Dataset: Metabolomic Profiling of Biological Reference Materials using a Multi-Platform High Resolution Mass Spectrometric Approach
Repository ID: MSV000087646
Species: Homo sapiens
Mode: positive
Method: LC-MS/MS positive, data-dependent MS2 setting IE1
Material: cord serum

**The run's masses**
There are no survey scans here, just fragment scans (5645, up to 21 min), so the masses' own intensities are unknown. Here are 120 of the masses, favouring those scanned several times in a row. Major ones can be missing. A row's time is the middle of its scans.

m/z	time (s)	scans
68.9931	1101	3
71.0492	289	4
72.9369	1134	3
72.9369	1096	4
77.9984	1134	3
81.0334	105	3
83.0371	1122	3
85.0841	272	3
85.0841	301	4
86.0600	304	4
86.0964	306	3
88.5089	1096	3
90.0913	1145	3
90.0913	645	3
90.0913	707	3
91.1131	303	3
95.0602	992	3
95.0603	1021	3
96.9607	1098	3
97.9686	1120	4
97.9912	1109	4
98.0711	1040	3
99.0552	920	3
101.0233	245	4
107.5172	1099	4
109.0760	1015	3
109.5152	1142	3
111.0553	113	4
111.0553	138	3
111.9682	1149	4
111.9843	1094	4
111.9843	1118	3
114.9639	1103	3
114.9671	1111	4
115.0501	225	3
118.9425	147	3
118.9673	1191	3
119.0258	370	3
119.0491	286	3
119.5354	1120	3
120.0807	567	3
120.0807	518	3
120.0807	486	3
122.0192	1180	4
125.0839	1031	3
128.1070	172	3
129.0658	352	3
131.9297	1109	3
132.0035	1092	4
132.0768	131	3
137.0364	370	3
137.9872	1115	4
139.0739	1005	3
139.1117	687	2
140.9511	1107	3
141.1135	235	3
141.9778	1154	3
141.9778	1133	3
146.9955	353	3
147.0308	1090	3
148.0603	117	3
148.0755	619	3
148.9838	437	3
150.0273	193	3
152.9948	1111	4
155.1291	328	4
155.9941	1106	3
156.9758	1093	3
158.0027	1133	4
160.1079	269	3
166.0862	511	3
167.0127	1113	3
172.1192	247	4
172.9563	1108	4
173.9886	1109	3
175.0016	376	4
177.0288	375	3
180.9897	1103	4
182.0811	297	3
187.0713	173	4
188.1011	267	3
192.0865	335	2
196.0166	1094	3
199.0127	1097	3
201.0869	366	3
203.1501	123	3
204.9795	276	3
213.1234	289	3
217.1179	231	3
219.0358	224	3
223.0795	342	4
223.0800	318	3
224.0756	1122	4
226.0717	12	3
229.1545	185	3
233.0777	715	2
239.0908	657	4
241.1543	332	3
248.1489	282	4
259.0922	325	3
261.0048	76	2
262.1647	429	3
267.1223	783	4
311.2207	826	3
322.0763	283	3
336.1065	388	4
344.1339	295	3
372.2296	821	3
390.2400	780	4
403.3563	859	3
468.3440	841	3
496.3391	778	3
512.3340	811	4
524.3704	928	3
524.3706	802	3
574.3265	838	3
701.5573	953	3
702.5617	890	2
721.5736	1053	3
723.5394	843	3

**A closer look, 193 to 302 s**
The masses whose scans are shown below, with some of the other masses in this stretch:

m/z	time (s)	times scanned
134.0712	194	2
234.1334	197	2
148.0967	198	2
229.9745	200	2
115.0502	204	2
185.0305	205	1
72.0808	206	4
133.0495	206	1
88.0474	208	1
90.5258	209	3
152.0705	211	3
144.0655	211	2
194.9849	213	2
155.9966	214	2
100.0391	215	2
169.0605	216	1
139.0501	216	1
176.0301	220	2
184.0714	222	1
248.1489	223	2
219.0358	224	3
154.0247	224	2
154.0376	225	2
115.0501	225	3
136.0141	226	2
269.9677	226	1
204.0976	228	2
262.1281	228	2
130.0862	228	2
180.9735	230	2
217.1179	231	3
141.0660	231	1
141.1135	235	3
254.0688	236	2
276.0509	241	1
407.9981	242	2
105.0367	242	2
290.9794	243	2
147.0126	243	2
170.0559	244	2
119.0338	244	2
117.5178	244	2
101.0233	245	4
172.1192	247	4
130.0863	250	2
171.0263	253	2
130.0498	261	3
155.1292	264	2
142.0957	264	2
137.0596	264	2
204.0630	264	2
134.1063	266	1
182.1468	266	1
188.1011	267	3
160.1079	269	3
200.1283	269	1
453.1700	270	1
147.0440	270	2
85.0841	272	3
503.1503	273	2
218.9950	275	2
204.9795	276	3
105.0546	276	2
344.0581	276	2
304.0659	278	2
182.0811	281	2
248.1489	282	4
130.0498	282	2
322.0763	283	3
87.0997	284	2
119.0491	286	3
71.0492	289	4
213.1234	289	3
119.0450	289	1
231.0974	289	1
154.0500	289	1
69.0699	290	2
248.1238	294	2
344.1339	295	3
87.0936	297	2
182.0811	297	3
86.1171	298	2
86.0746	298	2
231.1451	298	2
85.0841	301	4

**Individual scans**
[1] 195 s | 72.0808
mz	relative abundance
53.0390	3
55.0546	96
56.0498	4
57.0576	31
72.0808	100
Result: Composition C4H10N+; not identified further.
Assigned peaks:
- 55.0546 C4H7+ (loss of NH3)
- 56.0498 C3H6N+ (loss of CH4)
- 72.0808 precursor

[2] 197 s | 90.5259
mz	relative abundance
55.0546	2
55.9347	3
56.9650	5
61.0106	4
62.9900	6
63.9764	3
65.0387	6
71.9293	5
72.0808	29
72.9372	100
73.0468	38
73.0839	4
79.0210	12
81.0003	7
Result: No confident match or formula.

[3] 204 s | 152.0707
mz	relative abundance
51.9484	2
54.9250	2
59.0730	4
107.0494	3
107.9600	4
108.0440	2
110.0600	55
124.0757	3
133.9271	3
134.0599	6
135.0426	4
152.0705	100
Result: Composition C8H10NO2+; not identified further.
Assigned peaks:
- 107.0494 C7H7O+ (loss of CH3NO)
- 108.0440 C6H6NO+ (loss of C2H4O)
- 110.0600 C6H8NO+ (loss of C2H2O)
- 124.0757 C7H10NO+ (loss of CO)
- 134.0599 C8H8NO+ (loss of H2O)
- 152.0705 precursor

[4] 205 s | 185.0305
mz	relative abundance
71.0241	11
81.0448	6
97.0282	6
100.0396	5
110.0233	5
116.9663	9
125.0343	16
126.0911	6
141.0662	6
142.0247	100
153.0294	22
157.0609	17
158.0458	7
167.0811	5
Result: C5H5N4O4+; most likely C5H4N4O4 as [M+H]+. No structure assigned.
Chance of each structure for C5H4N4O4 [M+H]+:
- 5-Hydroxyisourate, O=C1N=C(O)C2(O)NC(O)=NC2=N1, p=36%
- 3,7-dihydroxypurine-2,6-dione, O=c1[nH]c(=O)n(O)c2ncn(O)c12, p=9%
- 1,3,6,8-Tetraazaspiro[4.4]nonane-2,4,7,9-tetrone, O=C1NC(=O)C2(N1)NC(=O)NC2=O, p=4%
- something else, p=51%
Assigned peaks:
- 71.0241 C2H3N2O+ (loss of C3H2N2O3)
- 81.0448 C4H5N2+ (loss of CN2O4)
- 142.0247 C4H4N3O3+ (loss of HNCO)

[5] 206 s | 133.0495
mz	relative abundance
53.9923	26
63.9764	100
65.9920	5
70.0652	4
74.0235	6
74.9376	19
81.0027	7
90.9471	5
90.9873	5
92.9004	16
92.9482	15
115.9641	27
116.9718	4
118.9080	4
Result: Ion formula probably C5H9O4+. Much of the strong signal is not assigned to this ion.

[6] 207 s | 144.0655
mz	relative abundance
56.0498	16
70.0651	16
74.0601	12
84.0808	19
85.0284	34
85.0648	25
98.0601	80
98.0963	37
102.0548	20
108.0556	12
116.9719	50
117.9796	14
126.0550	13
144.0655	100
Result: Composition C6H10NO3+; not identified further.
Assigned peaks:
- 56.0498 C3H6N+ (loss of C3H4O3)
- 70.0651 C4H8N+ (loss of C2H2O3)
- 74.0601 C3H8NO+ (loss of C3H2O2)
- 85.0284 C4H5O2+ (loss of C2H5NO)
- 85.0648 C5H9O+ (loss of CHNO2)
- 98.0601 C5H8NO+ (loss of CH2O2)
- 102.0548 C4H8NO2+ (loss of C2H2O)
- 126.0550 C6H8NO2+ (loss of H2O)
- 144.0655 precursor

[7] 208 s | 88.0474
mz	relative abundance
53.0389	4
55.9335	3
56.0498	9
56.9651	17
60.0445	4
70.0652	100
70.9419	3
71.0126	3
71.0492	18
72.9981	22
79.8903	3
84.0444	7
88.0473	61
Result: No annotation.

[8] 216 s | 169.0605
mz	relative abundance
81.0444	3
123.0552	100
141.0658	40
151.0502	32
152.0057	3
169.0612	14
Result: C7H9N2O3+; most likely C7H8N2O3 as [M+H]+. No structure assigned.
Assigned peaks:
- 123.0552 C6H7N2O+ (loss of CH2O2)
- 141.0658 C6H9N2O2+ (loss of CO)
- 151.0502 C7H7N2O2+ (loss of H2O)
- 169.0612 precursor

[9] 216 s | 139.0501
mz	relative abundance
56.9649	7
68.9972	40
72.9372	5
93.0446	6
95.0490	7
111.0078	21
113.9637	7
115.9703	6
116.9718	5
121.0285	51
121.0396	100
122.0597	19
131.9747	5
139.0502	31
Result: C6H7N2O2+; most likely C6H6N2O2 as [M+H]+. No structure assigned.
Chance of each structure for C6H6N2O2 [M+H]+:
- 2-aminonicotinic acid, Nc1ncccc1C(=O)O, p=27%
- Urocanic acid, O=C(O)C=Cc1cnc[nH]1, p=11%
- 2-methanimidoyl-1H-pyrrole-3-carboxylic acid, N=Cc1[nH]ccc1C(=O)O, p=4%
- 1H-diazepine-5-carboxylic acid, O=C(O)C1=CC=NNC=C1, p=3%
- something else, p=55%
Assigned peaks:
- 68.9972 C3HO2+ (loss of C3H6N2)
- 93.0446 C5H5N2+ (loss of CH2O2)
- 121.0396 C6H5N2O+ (loss of H2O)
- 139.0502 precursor

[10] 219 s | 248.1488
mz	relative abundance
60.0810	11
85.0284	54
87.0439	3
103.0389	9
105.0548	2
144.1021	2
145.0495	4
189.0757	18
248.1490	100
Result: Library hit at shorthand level: CAR 4:0;O | C11H21NO5 | [M+H]+. The places of the oxygens and of any double bond are not determined.
Assigned peaks:
- 60.0810 C3H10N+ (loss of C8H12O5)
- 85.0284 C4H5O2+ (loss of C7H17NO3)
- 103.0389 C4H7O3+ (loss of C7H15NO2)
- 144.1021 C7H14NO2+ (loss of C4H8O3)
- 189.0757 C8H13O5+ (loss of C3H9N)
- 248.1490 precursor

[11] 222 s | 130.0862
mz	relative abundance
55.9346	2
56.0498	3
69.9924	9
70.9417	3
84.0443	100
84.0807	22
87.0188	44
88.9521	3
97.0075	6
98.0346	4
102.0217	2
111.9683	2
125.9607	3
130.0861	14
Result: Composition C6H12NO2+; not identified further. A better scan would help confirm this.
Assigned peaks:
- 84.0443 C4H6NO+ (loss of C2H6O)
- 84.0807 C5H10N+ (loss of CH2O2)
- 130.0861 precursor

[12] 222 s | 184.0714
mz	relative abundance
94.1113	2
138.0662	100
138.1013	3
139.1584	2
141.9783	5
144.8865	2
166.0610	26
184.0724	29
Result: C7H10N3O3+; most likely C7H9N3O3 as [M+H]+. No structure assigned.
Assigned peaks:
- 138.0662 C6H8N3O+ (loss of CH2O2)
- 166.0610 C7H8N3O2+ (loss of H2O)
- 184.0724 precursor

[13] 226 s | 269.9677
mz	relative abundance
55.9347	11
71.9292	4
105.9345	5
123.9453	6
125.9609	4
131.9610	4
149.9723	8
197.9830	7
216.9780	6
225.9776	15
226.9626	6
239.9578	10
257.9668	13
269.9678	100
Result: Losses from the precursor: CH2O to 239.9578, HNCO to 226.9626, CO2 to 225.9776.

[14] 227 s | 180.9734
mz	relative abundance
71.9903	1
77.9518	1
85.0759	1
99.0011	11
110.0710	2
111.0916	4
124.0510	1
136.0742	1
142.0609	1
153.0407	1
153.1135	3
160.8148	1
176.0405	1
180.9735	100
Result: C3H5N2O3S2+; most likely C3H4N2O3S2 as [M+H]+. No structure assigned. A better scan would help confirm this.
Chance of each structure for C3H4N2O3S2 [M+H]+:
- 2-amino-1,3-thiazole-4-sulfonic acid, Nc1nc(S(=O)(=O)O)cs1, p=25%
- 2-amino-1,3-thiazole-5-sulfonic acid, Nc1ncc(S(=O)(=O)O)s1, p=3%
- something else, p=72%
Assigned peaks:
- 71.9903 C2H2NS+ (loss of CH3NO3S)
- 99.0011 C3H3N2S+ (loss of H2O3S)
- 180.9735 precursor

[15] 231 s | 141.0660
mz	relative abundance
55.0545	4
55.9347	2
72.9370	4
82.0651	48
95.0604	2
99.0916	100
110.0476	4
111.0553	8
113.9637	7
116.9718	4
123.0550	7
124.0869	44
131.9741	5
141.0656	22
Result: Composition C6H9N2O2+; not identified further. A better scan would help confirm this.

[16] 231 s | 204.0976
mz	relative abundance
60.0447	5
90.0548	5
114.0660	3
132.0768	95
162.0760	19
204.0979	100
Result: C7H14N3O4+; most likely C7H13N3O4 as [M+H]+. No structure assigned. Class: Carboxylic acids and derivatives.
Chance of each structure for C7H13N3O4 [M+H]+:
- 2-[2-[carbamimidoyl(methyl)amino]acetyl]oxypropanoic acid, CC(OC(=O)CN(C)C(=N)N)C(=O)O, p=45%
- [2-[carbamimidoyl(methyl)amino]acetyl] 2-hydroxypropanoate, CC(O)C(=O)OC(=O)CN(C)C(=N)N, p=4%
- something else, p=51%
Assigned peaks:
- 60.0447 C2H6NO+ (loss of C5H8N2O3)
- 90.0548 C3H8NO2+ (loss of C4H6N2O2)
- 132.0768 C4H10N3O2+ (loss of C3H4O2)
- 162.0760 C6H12NO4+ (loss of CH2N2)
- 204.0979 precursor

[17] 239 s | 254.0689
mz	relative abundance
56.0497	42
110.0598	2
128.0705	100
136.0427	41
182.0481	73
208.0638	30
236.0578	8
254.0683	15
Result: C8H16NO6S+; most likely C8H15NO6S as [M+H]+. No structure assigned.
Chance of each structure for C8H15NO6S [M+H]+:
- CC(O)C(=O)NC(CCS(C)(=O)=O)C(=O)O (in silico), p=21%
- something else, p=79%
Assigned peaks:
- 56.0497 C3H6N+ (loss of C5H10O6S)
- 128.0705 C6H10NO2+ (loss of C2H6O4S)
- 136.0427 C4H10NO2S+ (loss of C4H6O4)
- 182.0481 C5H12NO4S+ (loss of C3H4O2)
- 208.0638 C7H14NO4S+ (loss of CH2O2)
- 236.0578 C8H14NO5S+ (loss of H2O)
- 254.0683 precursor

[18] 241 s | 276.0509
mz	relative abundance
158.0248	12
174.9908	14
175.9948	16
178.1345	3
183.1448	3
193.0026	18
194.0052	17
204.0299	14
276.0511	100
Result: C8H15NNaO6S+; most likely C8H15NO6S as [M+Na]+. No structure assigned. Class: Carboxylic acids and derivatives. Another ion of the same compound would help confirm this.
Assigned peaks:
- 158.0248 C4H9NNaO2S+ (loss of C4H6O4)
- 204.0299 C5H11NNaO4S+ (loss of C3H4O2)
- 276.0511 precursor

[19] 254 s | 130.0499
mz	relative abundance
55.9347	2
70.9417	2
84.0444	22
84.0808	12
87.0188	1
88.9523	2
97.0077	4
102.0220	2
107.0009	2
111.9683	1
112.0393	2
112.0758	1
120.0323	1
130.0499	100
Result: Composition C5H8NO3+; not identified further.
Chance of each structure:
- Pyroglutamic acid, O=C1CCC(C(=O)O)N1 as [M+H]+, p=31%
- glutamic acid, NC(CCC(=O)O)C(=O)O as [M+H-H2O]+, p=11%
- 4-hydroxy-2,3-dihydro-1H-pyrrole-2-carboxylic acid, O=C(O)C1CC(O)=CN1 as [M+H]+, p=5%
- something else, p=53%
Assigned peaks:
- 84.0444 C4H6NO+ (loss of CH2O2)
- 112.0393 C5H6NO2+ (loss of H2O)
- 130.0499 precursor

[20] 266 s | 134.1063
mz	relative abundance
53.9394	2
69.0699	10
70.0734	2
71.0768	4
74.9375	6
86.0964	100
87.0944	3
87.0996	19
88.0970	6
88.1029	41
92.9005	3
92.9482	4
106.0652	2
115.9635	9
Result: By mass alone: 86.0964 C5H12N+, 69.0699 C5H9+.

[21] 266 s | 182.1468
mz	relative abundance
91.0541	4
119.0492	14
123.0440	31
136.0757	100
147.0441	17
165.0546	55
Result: Not annotated.

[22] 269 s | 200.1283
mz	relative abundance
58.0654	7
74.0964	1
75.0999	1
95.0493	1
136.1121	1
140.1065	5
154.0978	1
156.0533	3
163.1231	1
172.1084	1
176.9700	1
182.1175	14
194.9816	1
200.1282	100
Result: Composition C10H18NO3+; not identified further.
Assigned peaks:
- 58.0654 C3H8N+ (loss of C7H10O3)
- 74.0964 C4H12N+ (loss of C6H6O3)
- 95.0493 C6H7O+ (loss of C4H11NO2)
- 136.1121 C9H14N+ (loss of CH2O2 + H2O)
- 140.1065 C8H14NO+ (loss of C2H4O2)
- 182.1175 C10H16NO2+ (loss of H2O)
- 200.1282 precursor

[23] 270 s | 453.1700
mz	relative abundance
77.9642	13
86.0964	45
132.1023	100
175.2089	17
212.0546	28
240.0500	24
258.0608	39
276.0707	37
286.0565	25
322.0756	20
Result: Ion formula probably C17H29N2O12+.
Assigned peaks:
- 86.0964 C5H12N+
- 132.1023 C6H14NO2+
- 212.0546 C9H10NO5+
- 240.0500 C10H10NO6+
- 258.0608 C10H12NO7+ (loss of C7H17NO5)
- 276.0707 C10H14NO8+ (loss of C7H15NO4)
- 322.0756 C11H16NO10+ (loss of C6H13NO2)

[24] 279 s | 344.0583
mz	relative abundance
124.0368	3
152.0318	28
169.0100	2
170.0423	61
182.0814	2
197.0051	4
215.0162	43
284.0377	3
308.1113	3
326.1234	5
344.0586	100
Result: C11H15NNaO10+; most likely C11H15NO10 as [M+Na]+. No structure assigned.
Chance of each structure for C11H15NO10 [M+Na]+:
- O=C(O)CCC(NC(=O)CC(O)(CC(=O)O)C(=O)O)C(=O)O, p=16%
- O=C(O)CCC(NC(=O)C(O)(CC(=O)O)CC(=O)O)C(=O)O, p=5%
- NC(CCC(=O)OC(CC(=O)O)(CC(=O)O)C(=O)O)C(=O)O, p=5%
- NC(CCC(=O)O)C(=O)OC(CC(=O)O)(CC(=O)O)C(=O)O, p=4%
- something else, p=70%
Assigned peaks:
- 124.0368 C4H7NNaO2+
- 152.0318 C5H7NNaO3+ (loss of C6H8O7)
- 170.0423 C5H9NNaO4+ (loss of C6H6O6)
- 197.0051 C6H6NaO6+ (loss of C5H9NO4)
- 215.0162 C6H8NaO7+ (loss of C5H7NO3)
- 284.0377 C9H11NNaO8+ (loss of C2H4O2)
- 344.0586 precursor

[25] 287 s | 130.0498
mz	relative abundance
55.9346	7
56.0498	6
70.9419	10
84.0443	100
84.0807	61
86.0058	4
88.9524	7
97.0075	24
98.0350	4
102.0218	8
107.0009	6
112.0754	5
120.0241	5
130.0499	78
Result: Composition C5H8NO3+; not identified further. Class: Carboxylic acids and derivatives.
Chance of each structure:
- Pyroglutamic acid, O=C1CCC(C(=O)O)N1 as [M+H]+, p=31%
- glutamic acid, NC(CCC(=O)O)C(=O)O as [M+H-H2O]+, p=11%
- 4-hydroxy-2,3-dihydro-1H-pyrrole-2-carboxylic acid, O=C(O)C1CC(O)=CN1 as [M+H]+, p=5%
- something else, p=53%
Assigned peaks:
- 56.0498 C3H6N+ (loss of C2H2O3)
- 84.0443 C4H6NO+ (loss of CH2O2)
- 130.0499 precursor

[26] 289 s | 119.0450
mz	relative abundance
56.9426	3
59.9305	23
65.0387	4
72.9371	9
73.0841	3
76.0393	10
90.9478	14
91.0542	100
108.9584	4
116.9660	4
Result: C3H7N2O3+; most likely C3H6N2O3 as [M+H]+. No structure assigned. Much of the strong signal is not assigned to this ion.

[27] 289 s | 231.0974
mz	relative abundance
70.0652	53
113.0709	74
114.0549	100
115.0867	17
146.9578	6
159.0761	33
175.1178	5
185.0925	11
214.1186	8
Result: Composition C9H15N2O5+; not identified further.
Assigned peaks:
- 70.0652 C4H8N+ (loss of C5H7NO5)
- 113.0709 C5H9N2O+ (loss of C4H6O4)
- 114.0549 C5H8NO2+ (loss of C4H7NO3)
- 115.0867 C5H11N2O+ (loss of C4H4O4)
- 159.0761 C6H11N2O3+ (loss of C3H4O2)
- 185.0925 C8H13N2O3+ (loss of CH2O2)

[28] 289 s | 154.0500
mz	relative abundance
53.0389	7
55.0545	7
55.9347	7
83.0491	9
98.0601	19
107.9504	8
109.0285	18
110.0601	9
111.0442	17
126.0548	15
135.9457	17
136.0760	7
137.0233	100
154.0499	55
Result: Composition C7H8NO3+; not identified further.
Assigned peaks:
- 53.0389 C4H5+ (loss of C3H3NO3)
- 55.0545 C4H7+ (loss of C3HNO3)
- 83.0491 C5H7O+ (loss of C2HNO2)
- 98.0601 C5H8NO+ (loss of C2O2)
- 109.0285 C6H5O2+ (loss of CH3NO)
- 110.0601 C6H8NO+ (loss of CO2)
- 111.0442 C6H7O2+ (loss of HNCO)
- 126.0548 C6H8NO2+ (loss of CO)
- 137.0233 C7H5O3+ (loss of NH3)
- 154.0499 precursor

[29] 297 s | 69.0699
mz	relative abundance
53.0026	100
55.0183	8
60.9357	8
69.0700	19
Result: Ion formula probably C5H9+.

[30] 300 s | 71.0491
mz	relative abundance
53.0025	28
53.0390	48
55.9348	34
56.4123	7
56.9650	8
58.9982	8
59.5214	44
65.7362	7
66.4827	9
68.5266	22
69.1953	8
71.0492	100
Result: Composition C4H7O+; not identified further. A better scan would help confirm this.

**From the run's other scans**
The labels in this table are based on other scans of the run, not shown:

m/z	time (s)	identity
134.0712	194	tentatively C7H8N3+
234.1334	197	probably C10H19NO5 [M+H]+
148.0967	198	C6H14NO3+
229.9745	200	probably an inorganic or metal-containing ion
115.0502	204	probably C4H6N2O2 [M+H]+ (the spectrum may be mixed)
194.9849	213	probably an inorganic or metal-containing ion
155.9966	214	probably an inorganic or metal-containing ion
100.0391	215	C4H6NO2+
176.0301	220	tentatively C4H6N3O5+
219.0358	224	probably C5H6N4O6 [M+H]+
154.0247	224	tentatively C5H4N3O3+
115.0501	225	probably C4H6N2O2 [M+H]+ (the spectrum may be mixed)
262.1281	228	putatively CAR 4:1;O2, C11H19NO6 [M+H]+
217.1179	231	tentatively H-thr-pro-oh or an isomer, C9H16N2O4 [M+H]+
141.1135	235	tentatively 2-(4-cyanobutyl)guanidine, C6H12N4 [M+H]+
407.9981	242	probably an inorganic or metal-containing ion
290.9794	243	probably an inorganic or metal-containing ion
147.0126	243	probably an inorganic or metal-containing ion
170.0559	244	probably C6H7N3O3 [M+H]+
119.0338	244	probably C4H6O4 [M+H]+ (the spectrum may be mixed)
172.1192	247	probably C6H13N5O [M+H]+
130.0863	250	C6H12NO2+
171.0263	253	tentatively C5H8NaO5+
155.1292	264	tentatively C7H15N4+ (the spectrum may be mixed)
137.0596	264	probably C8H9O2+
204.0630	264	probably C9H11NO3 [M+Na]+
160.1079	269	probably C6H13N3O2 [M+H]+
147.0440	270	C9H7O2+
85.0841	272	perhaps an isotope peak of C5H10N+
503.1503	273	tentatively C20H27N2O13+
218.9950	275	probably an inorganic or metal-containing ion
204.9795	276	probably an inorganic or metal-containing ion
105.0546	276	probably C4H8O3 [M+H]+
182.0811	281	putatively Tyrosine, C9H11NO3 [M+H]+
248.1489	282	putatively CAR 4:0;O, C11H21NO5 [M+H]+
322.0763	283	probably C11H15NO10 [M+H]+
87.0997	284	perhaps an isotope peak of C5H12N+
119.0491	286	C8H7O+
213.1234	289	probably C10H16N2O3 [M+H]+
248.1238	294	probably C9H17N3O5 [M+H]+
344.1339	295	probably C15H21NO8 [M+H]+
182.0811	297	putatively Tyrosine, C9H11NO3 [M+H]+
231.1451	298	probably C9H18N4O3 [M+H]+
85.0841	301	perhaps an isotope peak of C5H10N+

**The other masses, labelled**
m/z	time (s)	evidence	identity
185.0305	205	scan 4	probably C5H4N4O4 [M+H]+
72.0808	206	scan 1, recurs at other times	C4H10N+ (perhaps background, or a peak's tail)
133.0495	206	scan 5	tentatively C5H9O4+ (the spectrum may be mixed)
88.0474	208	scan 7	unknown
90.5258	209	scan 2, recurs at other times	unknown (perhaps background, or a peak's tail)
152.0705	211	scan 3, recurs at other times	C8H10NO2+ (perhaps background, or a peak's tail)
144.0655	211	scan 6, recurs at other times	C6H10NO3+ (perhaps background, or a peak's tail)
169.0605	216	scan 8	probably C7H8N2O3 [M+H]+
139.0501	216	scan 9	probably C6H6N2O2 [M+H]+
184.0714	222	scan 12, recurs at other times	probably C7H9N3O3 [M+H]+ (perhaps background, or a peak's tail)
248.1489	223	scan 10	putatively CAR 4:0;O, C11H21NO5 [M+H]+
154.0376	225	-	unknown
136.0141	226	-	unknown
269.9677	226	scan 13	unknown
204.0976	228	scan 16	probably C7H13N3O4 [M+H]+
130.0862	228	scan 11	probably C6H12NO2+
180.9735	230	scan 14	probably C3H4N2O3S2 [M+H]+
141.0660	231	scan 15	probably C6H9N2O2+
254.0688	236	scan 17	probably C8H15NO6S [M+H]+
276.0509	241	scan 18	probably C8H15NO6S [M+Na]+
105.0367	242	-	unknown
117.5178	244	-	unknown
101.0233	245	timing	probably [M+H-H2O]+ of the molecule that gives 119.0338 (C4H6O4)
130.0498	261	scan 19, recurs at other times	C5H8NO3+ (perhaps background, or a peak's tail)
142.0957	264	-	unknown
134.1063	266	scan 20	unknown
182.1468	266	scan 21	unknown
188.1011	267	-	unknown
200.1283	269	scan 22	C10H18NO3+
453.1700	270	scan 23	tentatively C17H29N2O12+
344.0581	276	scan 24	probably C11H15NO10 [M+Na]+
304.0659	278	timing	probably [M+H-H2O]+ of the molecule that gives 322.0763 (C11H15NO10)
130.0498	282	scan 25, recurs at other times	C5H8NO3+ (perhaps background, or a peak's tail)
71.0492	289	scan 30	probably C4H7O+
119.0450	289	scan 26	probably C3H6N2O3 [M+H]+ (the spectrum may be mixed)
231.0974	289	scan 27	C9H15N2O5+
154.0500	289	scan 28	C7H8NO3+
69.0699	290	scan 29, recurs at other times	tentatively C5H9+ (perhaps background, or a peak's tail)
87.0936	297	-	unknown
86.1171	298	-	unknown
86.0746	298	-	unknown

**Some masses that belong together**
- At 244 s, 2 masses probably come from one molecule, C4H6O4: 119.0338 [M+H]+ and 101.0233 [M+H-H2O]+.
- At 283 s, 2 masses probably come from one molecule, C11H15NO10: 322.0763 [M+H]+ and 304.0659 [M+H-H2O]+.